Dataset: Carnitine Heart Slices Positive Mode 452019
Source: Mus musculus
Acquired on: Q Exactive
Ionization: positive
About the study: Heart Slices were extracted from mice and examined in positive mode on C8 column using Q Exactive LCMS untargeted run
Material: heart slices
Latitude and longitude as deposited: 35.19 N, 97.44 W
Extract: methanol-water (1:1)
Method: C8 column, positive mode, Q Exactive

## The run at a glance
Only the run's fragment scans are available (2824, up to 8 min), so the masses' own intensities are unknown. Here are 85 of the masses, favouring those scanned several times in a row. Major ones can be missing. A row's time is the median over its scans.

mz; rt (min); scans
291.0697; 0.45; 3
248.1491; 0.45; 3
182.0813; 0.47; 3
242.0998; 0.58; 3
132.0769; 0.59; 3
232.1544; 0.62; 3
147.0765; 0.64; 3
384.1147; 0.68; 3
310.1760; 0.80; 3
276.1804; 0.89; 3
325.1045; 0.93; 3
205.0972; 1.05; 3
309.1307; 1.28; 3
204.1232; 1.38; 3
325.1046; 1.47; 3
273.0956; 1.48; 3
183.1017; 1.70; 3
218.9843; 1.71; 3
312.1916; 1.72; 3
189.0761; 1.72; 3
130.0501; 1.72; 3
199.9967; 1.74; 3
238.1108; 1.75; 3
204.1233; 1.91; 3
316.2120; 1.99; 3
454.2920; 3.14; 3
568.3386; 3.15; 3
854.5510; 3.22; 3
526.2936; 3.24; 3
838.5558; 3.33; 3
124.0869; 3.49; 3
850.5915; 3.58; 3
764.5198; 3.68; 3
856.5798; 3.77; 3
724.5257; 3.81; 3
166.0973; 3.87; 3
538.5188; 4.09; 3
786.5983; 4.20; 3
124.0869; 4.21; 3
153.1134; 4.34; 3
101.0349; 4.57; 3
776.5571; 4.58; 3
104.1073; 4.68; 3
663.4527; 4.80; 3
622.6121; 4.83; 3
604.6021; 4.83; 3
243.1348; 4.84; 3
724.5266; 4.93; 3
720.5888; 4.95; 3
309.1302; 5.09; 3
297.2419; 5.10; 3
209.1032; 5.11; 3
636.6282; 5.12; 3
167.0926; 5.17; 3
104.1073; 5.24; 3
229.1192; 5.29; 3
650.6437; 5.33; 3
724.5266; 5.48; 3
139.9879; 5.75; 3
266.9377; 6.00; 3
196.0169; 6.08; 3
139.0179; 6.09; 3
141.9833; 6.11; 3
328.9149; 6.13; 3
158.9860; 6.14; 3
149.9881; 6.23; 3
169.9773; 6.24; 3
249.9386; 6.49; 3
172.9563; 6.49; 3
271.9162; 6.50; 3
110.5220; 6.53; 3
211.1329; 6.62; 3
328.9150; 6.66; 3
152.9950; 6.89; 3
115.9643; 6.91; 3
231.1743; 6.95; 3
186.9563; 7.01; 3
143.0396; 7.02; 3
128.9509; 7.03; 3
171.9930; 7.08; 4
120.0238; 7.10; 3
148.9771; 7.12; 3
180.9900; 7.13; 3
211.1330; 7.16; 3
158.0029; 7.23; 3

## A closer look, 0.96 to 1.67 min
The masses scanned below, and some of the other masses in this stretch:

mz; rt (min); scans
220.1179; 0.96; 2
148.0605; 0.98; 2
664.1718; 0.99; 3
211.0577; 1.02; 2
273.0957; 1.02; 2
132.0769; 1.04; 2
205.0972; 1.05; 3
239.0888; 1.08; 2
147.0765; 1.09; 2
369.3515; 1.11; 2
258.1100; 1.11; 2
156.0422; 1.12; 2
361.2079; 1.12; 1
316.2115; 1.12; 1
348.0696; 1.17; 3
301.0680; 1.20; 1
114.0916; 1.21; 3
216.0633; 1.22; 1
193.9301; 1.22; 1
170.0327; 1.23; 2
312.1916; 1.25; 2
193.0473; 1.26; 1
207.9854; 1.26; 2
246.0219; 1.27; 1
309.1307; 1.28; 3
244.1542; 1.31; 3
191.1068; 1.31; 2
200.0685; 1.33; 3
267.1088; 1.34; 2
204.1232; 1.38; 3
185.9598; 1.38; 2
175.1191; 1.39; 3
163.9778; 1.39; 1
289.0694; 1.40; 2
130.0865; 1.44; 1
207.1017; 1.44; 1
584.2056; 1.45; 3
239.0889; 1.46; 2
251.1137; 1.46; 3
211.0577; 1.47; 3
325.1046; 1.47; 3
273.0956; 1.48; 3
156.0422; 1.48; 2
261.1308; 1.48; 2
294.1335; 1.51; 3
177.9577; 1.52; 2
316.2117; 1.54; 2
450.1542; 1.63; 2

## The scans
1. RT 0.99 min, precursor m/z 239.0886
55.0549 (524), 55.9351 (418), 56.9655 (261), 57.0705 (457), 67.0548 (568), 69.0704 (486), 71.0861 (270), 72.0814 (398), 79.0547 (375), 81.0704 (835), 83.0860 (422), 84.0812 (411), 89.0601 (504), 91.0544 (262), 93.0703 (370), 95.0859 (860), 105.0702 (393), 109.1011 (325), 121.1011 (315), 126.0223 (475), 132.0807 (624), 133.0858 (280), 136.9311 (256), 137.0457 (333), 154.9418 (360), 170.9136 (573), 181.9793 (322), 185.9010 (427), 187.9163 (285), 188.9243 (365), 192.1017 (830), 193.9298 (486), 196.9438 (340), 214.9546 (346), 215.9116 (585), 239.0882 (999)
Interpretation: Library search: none. No confident formula. Low-mass fragments fit 132.0807 C9H10N+, 109.1011 C8H13+, 95.0859 C7H11+, 93.0703 C7H9+, 89.0601 C4H9O2+, 83.0860 C6H11+, 81.0704 C6H9+, 79.0547 C6H7+, 71.0861 C5H11+, 69.0704 C5H9+, 67.0548 C5H7+, 57.0705 C4H9+, 55.0549 C4H7+. Often a marker: 89.0601 (polyethylene glycol unit); isomers are possible.

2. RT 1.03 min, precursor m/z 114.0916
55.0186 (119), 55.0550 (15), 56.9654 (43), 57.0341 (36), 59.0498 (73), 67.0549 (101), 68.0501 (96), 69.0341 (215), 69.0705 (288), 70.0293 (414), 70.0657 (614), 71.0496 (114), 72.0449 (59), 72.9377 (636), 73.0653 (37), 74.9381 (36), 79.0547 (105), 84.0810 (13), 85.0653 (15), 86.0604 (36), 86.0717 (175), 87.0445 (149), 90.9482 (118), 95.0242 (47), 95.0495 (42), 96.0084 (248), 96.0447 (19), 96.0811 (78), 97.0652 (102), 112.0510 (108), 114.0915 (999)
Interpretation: Likely formula C6H11NO ([M+H]+, ion C6H12NO+).
Peak assignments:
  114.0915 = precursor
  97.0652 = C6H9O+
  96.0811 = C6H10N+
  86.0604 = C4H8NO+
  79.0547 = C6H7+
  73.0653 = C4H9O+
  72.0449 = C3H6NO+
  71.0496 = C4H7O+
  70.0657 = C4H8N+
  70.0293 = C3H4NO+
  69.0705 = C5H9+
  69.0341 = C4H5O+
  68.0501 = C4H6N+
  67.0549 = C5H7+
  59.0498 = C3H7O+
  57.0341 = C3H5O+
  55.0186 = C3H3O+
Chance of each structure:
  Caprolactam, OC1=NCCCCC1 as [M+H]+: 0.27
  Aminocaproic acid, NCCCCCC(=O)O as [M+H-H2O]+: 0.04
  none of these: 0.69

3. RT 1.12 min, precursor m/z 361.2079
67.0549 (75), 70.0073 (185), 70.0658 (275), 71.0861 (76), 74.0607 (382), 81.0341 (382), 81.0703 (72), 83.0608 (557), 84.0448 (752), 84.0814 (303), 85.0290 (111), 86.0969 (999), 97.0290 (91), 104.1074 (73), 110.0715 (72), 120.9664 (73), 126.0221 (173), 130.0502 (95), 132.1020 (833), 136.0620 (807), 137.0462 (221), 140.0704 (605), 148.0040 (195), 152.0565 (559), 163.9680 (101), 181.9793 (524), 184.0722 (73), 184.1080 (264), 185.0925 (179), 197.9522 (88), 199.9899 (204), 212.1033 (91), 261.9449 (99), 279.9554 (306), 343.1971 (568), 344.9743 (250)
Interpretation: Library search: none. No confident formula. Low-mass fragments fit 137.0462 C5H5N4O+, 130.0502 C5H8NO3+, 110.0715 C5H8N3+, 104.1074 C5H14NO+, 97.0290 C5H5O2+, 86.0969 C5H12N+, 85.0290 C4H5O2+, 84.0814 C5H10N+, 84.0448 C4H6NO+, 83.0608 C4H7N2+, 81.0703 C6H9+, 81.0341 C5H5O+, 74.0607 C3H8NO+, 71.0861 C5H11+, 70.0658 C4H8N+, 67.0549 C5H7+. Often a marker: 84.0814 (lysine or pipecolate immonium), 84.0448 (glutamate or glutamine fragment), 70.0658 (proline immonium); isomers are possible.

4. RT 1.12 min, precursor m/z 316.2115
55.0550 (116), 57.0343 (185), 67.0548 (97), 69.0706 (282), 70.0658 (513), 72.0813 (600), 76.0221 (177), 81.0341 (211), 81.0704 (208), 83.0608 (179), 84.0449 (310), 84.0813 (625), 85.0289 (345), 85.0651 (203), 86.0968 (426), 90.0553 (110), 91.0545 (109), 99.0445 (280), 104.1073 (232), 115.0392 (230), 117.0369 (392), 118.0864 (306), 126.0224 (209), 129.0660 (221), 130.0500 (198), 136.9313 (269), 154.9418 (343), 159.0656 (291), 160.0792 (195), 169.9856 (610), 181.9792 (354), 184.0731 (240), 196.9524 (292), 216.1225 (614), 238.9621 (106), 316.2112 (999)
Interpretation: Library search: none. No confident formula. Low-mass fragments fit 130.0500 C5H8NO3+, 118.0864 C5H12NO2+, 115.0392 C5H7O3+, 104.1073 C5H14NO+, 99.0445 C5H7O2+, 91.0545 C7H7+, 90.0553 C3H8NO2+, 86.0968 C5H12N+, 85.0651 C5H9O+, 85.0289 C4H5O2+, 84.0813 C5H10N+, 84.0449 C4H6NO+, 83.0608 C4H7N2+, 81.0704 C6H9+, 81.0341 C5H5O+, 72.0813 C4H10N+, 70.0658 C4H8N+, 69.0706 C5H9+, 67.0548 C5H7+, 57.0343 C3H5O+, 55.0550 C4H7+. Often a marker: 104.1073 (choline), 91.0545 (benzyl or tropylium), 84.0813 (lysine or pipecolate immonium); isomers are possible.

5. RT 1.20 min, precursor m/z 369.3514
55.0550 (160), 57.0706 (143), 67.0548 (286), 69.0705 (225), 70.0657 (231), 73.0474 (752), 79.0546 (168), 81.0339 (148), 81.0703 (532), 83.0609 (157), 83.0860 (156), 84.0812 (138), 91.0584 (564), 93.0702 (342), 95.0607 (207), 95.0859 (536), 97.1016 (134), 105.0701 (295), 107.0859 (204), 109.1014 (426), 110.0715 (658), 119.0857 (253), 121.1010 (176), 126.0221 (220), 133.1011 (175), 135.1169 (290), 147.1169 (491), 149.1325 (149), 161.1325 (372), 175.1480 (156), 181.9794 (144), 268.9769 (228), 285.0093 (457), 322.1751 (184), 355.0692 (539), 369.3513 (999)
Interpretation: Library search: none. No confident formula. Low-mass fragments fit 161.1325 C12H17+, 149.1325 C11H17+, 147.1169 C11H15+, 135.1169 C10H15+, 133.1011 C10H13+, 121.1010 C9H13+, 119.0857 C9H11+, 110.0715 C5H8N3+, 109.1014 C8H13+, 107.0859 C8H11+, 105.0701 C8H9+, 97.1016 C7H13+, 95.0859 C7H11+, 95.0607 C5H7N2+, 93.0702 C7H9+, 84.0812 C5H10N+, 83.0860 C6H11+, 83.0609 C4H7N2+, 81.0703 C6H9+, 81.0339 C5H5O+, 79.0546 C6H7+, 70.0657 C4H8N+, 69.0705 C5H9+, 67.0548 C5H7+, 57.0706 C4H9+, 55.0550 C4H7+. Often a marker: 110.0715 (histidine immonium), 84.0812 (lysine or pipecolate immonium), 70.0657 (proline immonium); isomers are possible.

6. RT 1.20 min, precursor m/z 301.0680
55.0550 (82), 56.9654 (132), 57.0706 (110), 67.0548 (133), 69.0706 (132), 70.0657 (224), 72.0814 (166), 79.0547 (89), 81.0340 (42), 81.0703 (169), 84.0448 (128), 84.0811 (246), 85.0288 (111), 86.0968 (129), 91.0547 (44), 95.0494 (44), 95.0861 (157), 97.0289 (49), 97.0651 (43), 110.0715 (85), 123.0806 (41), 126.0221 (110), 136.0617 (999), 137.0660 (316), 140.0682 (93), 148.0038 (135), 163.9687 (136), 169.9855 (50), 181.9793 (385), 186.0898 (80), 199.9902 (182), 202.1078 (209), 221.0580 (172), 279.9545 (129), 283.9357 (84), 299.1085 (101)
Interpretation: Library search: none. No confident formula. Low-mass fragments fit 110.0715 C5H8N3+, 95.0861 C7H11+, 86.0968 C5H12N+, 85.0288 C4H5O2+, 84.0811 C5H10N+, 84.0448 C4H6NO+, 81.0703 C6H9+, 79.0547 C6H7+, 72.0814 C4H10N+, 70.0657 C4H8N+, 69.0706 C5H9+, 67.0548 C5H7+, 57.0706 C4H9+, 55.0550 C4H7+. Often a marker: 84.0811 (lysine or pipecolate immonium), 70.0657 (proline immonium); isomers are possible.

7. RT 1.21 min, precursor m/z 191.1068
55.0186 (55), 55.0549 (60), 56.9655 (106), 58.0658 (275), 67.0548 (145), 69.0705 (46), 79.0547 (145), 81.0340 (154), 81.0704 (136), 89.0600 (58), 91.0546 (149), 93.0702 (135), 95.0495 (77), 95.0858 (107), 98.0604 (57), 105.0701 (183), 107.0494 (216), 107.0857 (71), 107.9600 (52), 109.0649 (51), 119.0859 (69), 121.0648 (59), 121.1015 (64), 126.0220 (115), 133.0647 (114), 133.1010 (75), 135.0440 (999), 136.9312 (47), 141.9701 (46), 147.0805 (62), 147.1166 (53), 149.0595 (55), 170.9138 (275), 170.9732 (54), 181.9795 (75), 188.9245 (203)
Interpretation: Likely formula C12H14O2 ([M+H]+, ion C12H15O2+).
Peak assignments:
  149.0595 = C9H9O2+
  147.1166 = C11H15+
  147.0805 = C10H11O+
  135.0440 = C8H7O2+
  133.1010 = C10H13+
  133.0647 = C9H9O+
  121.1015 = C9H13+
  121.0648 = C8H9O+
  119.0859 = C9H11+
  109.0649 = C7H9O+
  107.0857 = C8H11+
  107.0494 = C7H7O+
  105.0701 = C8H9+
  95.0858 = C7H11+
  95.0495 = C6H7O+
  93.0702 = C7H9+
  91.0546 = C7H7+
  81.0704 = C6H9+
  81.0340 = C5H5O+
  79.0547 = C6H7+
  69.0705 = C5H9+
  67.0548 = C5H7+
  55.0549 = C4H7+
  55.0186 = C3H3O+

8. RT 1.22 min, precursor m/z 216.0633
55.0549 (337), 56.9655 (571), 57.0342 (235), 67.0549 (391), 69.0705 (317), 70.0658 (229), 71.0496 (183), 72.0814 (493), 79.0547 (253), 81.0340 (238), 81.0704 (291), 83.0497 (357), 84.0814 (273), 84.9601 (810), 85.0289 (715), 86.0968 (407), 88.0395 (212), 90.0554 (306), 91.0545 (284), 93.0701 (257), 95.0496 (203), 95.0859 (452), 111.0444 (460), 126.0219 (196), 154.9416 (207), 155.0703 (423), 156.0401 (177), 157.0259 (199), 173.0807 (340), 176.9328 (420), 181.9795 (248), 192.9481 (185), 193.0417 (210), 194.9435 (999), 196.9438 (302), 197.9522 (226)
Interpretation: Best ion formula, uncertain: C5H15NO6P+. The call may need more than this one scan.
Peak assignments:
  157.0259 = C3H10O5P+
  90.0554 = C3H8NO2+
  88.0395 = C3H6NO2+
  86.0968 = C5H12N+
  85.0289 = C4H5O2+
  84.0814 = C5H10N+
  83.0497 = C5H7O+
  81.0340 = C5H5O+
  72.0814 = C4H10N+
  71.0496 = C4H7O+
  70.0658 = C4H8N+
  69.0705 = C5H9+
  67.0549 = C5H7+
  57.0342 = C3H5O+
  55.0549 = C4H7+

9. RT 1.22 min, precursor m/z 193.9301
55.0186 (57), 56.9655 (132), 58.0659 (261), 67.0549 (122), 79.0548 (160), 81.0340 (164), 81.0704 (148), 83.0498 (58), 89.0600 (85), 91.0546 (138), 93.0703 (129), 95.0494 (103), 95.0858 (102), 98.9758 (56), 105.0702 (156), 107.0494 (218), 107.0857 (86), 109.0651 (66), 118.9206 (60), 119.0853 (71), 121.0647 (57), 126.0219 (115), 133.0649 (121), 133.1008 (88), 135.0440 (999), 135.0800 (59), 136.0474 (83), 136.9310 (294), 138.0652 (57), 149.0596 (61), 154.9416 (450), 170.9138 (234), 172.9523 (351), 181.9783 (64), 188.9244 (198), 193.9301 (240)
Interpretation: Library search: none. No confident formula.

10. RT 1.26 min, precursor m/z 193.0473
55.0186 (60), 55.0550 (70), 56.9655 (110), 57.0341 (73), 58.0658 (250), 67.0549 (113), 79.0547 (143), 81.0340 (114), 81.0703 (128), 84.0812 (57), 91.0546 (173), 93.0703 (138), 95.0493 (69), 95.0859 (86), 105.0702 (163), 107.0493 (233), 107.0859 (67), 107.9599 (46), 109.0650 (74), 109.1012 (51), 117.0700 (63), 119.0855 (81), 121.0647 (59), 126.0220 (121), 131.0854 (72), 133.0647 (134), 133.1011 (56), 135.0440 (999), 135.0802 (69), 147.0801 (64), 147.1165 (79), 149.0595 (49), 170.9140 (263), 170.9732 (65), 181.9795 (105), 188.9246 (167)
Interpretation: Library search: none. No confident formula. Low-mass fragments fit 109.0650 C7H9O+, 107.0493 C7H7O+, 95.0493 C6H7O+, 93.0703 C7H9+, 91.0546 C7H7+, 81.0703 C6H9+, 81.0340 C5H5O+, 79.0547 C6H7+, 67.0549 C5H7+, 58.0658 C3H8N+, 57.0341 C3H5O+, 55.0550 C4H7+, 55.0186 C3H3O+. Often a marker: 91.0546 (benzyl or tropylium); isomers are possible.

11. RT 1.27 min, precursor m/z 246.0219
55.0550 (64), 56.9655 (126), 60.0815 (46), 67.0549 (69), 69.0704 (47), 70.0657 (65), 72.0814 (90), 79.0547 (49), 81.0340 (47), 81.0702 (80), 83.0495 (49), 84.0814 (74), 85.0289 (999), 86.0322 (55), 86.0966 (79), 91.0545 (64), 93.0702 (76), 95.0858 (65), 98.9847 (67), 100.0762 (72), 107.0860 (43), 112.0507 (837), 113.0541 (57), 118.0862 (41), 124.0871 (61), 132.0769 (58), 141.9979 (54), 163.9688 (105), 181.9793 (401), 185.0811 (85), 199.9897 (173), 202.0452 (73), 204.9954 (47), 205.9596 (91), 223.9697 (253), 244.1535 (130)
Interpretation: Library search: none. No confident formula.

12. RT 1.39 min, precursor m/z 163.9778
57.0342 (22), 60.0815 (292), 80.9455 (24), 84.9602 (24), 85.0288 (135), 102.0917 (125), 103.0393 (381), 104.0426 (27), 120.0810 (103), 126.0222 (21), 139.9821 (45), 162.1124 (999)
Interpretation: The ion is C2H7KNO3S+. Another ion of the same compound would help confirm this. Some main peaks are unassigned, so the spectrum may be mixed.

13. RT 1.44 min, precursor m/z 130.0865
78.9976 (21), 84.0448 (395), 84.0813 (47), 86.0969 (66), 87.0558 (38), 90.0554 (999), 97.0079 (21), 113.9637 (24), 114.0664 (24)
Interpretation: Likely formula C6H11NO2 ([M+H]+, ion C6H12NO2+). Class: Carboxylic acids and derivatives.
Peak assignments:
  90.0554 = C3H8NO2+
  86.0969 = C5H12N+
  84.0813 = C5H10N+
  84.0448 = C4H6NO+
Chance of each structure for C6H11NO2 [M+H]+:
  2-(prop-1-en-2-ylamino)propanoic acid, C=C(C)NC(C)C(=O)O: 0.17
  none of these: 0.83

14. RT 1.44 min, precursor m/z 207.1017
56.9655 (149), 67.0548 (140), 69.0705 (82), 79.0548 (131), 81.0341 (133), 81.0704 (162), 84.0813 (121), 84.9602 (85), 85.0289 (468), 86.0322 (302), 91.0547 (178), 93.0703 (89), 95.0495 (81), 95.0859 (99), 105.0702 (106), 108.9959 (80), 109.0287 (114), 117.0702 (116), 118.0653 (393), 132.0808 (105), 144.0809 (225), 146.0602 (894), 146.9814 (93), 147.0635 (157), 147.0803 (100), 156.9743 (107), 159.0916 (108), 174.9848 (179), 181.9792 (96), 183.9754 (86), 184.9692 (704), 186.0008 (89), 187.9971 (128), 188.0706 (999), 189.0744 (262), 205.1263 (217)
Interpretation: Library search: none. No confident formula. Losses from the precursor: C2H4O2 to 147.0803. Low-mass fragments fit 159.0916 C10H11N2+, 144.0809 C10H10N+, 132.0808 C9H10N+, 117.0702 C9H9+, 109.0287 C6H5O2+, 105.0702 C8H9+, 95.0859 C7H11+, 95.0495 C6H7O+, 93.0703 C7H9+, 91.0547 C7H7+, 85.0289 C4H5O2+, 84.0813 C5H10N+, 81.0704 C6H9+, 81.0341 C5H5O+, 79.0548 C6H7+, 69.0705 C5H9+, 67.0548 C5H7+. Often a marker: 91.0547 (benzyl or tropylium); isomers are possible.

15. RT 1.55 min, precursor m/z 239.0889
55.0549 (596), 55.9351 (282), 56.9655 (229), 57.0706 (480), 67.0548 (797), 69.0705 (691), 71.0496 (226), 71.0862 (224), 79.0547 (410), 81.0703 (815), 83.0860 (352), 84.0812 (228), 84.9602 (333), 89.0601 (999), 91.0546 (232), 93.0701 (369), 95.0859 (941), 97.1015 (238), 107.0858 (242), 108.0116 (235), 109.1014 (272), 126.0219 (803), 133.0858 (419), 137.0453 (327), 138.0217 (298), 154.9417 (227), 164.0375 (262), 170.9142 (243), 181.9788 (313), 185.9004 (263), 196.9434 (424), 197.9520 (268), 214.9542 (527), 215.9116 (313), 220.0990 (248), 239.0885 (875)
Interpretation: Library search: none. No confident formula. Low-mass fragments fit 109.1014 C8H13+, 107.0858 C8H11+, 97.1015 C7H13+, 95.0859 C7H11+, 93.0701 C7H9+, 89.0601 C4H9O2+, 84.0812 C5H10N+, 83.0860 C6H11+, 81.0703 C6H9+, 79.0547 C6H7+, 71.0862 C5H11+, 71.0496 C4H7O+, 69.0705 C5H9+, 67.0548 C5H7+, 57.0706 C4H9+, 55.0549 C4H7+. Often a marker: 89.0601 (polyethylene glycol unit), 84.0812 (lysine or pipecolate immonium); isomers are possible.

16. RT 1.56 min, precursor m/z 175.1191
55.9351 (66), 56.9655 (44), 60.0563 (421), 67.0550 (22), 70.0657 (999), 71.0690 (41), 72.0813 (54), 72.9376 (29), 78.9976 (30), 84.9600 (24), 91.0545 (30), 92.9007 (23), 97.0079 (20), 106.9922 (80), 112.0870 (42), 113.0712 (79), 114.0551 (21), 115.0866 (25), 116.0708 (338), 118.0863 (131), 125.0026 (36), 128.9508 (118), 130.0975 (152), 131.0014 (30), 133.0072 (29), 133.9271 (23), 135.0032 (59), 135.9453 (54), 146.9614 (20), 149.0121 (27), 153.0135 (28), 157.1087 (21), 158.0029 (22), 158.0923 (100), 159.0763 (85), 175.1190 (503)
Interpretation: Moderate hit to Arginine, N=C(N)NCCCC(N)C(=O)O; C6H14N4O2 as [M+H]+. The formula is firmer than the structure.
Peak assignments:
  175.1190 = precursor
  158.0923 = C6H12N3O2+
  130.0975 = C5H12N3O+
  116.0708 = C5H10NO2+
  112.0870 = C5H10N3+
  72.0813 = C4H10N+
  70.0657 = C4H8N+

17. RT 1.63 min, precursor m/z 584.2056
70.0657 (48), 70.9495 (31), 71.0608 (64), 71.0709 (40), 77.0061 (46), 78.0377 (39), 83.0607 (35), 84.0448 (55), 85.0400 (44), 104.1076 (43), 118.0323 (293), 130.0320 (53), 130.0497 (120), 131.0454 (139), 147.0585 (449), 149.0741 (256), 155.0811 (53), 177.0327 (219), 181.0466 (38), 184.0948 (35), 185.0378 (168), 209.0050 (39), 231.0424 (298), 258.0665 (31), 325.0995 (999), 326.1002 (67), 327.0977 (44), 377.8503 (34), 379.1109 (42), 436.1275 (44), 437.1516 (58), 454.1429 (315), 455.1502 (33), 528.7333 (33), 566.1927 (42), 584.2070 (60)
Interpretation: Likely formula C21H37N5O10S2 ([M+H]+, ion C21H38N5O10S2+).
Peak assignments:
  584.2070 = precursor
  454.1429 = C15H28N5O7S2+
  185.0378 = C7H9N2O2S+
  155.0811 = C7H11N2O2+
  149.0741 = C5H13N2OS+
  147.0585 = C5H11N2OS+
  131.0454 = C4H7N2O3+
  130.0497 = C5H8NO3+
  130.0320 = C5H8NOS+
  118.0323 = C4H8NOS+
  104.1076 = C5H14NO+
  85.0400 = C3H5N2O+
  84.0448 = C4H6NO+
  77.0061 = C2H5OS+
  71.0608 = C3H7N2+
  70.0657 = C4H8N+
Chance of each structure for C21H37N5O10S2 [M+H]+:
  CC(C)(CO)C(O)C(=O)NCCC(=O)NCCSSCC(NC(=O)CCC(N)C(=O)O)C(=O)NCC(=O)O (in silico): 0.23
  none of these: 0.77

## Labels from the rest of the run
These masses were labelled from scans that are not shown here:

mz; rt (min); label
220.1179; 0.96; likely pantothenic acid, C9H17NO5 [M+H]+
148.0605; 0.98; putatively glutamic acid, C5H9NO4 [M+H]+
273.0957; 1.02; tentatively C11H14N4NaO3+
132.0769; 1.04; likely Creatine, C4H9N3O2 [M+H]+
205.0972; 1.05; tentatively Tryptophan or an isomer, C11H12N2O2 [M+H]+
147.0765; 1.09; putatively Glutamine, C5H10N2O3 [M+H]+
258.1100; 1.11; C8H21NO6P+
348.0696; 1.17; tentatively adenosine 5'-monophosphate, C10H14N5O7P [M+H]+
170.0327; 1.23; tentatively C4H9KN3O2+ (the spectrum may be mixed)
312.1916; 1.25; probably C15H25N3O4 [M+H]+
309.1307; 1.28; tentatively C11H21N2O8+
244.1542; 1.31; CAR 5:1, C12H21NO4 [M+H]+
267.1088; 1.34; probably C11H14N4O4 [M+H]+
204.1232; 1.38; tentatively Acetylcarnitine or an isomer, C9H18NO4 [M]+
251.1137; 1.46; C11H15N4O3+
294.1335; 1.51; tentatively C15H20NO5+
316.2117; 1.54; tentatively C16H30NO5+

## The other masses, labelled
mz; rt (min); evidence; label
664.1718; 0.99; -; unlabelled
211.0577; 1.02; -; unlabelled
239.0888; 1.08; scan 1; unlabelled
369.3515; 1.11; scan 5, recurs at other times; unlabelled (perhaps background, or a peak's tail)
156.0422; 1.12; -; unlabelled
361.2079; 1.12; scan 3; unlabelled
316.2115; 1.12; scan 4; unlabelled
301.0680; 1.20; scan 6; unlabelled
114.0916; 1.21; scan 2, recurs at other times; probably C6H11NO [M+H]+ (perhaps background, or a peak's tail)
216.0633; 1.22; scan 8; tentatively C5H15NO6P+
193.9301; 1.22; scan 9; unlabelled
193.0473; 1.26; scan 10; unlabelled
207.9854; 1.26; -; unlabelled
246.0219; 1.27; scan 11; unlabelled
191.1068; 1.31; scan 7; probably C12H14O2 [M+H]+
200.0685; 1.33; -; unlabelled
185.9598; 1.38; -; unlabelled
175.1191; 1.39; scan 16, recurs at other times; tentatively Arginine or an isomer, C6H14N4O2 [M+H]+ (perhaps background, or a peak's tail)
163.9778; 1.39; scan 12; probably C2H7KNO3S+ (the spectrum may be mixed)
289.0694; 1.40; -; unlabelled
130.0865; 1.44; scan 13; probably C6H11NO2 [M+H]+
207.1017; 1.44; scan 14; unlabelled
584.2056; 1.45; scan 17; probably C21H37N5O10S2 [M+H]+
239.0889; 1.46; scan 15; unlabelled
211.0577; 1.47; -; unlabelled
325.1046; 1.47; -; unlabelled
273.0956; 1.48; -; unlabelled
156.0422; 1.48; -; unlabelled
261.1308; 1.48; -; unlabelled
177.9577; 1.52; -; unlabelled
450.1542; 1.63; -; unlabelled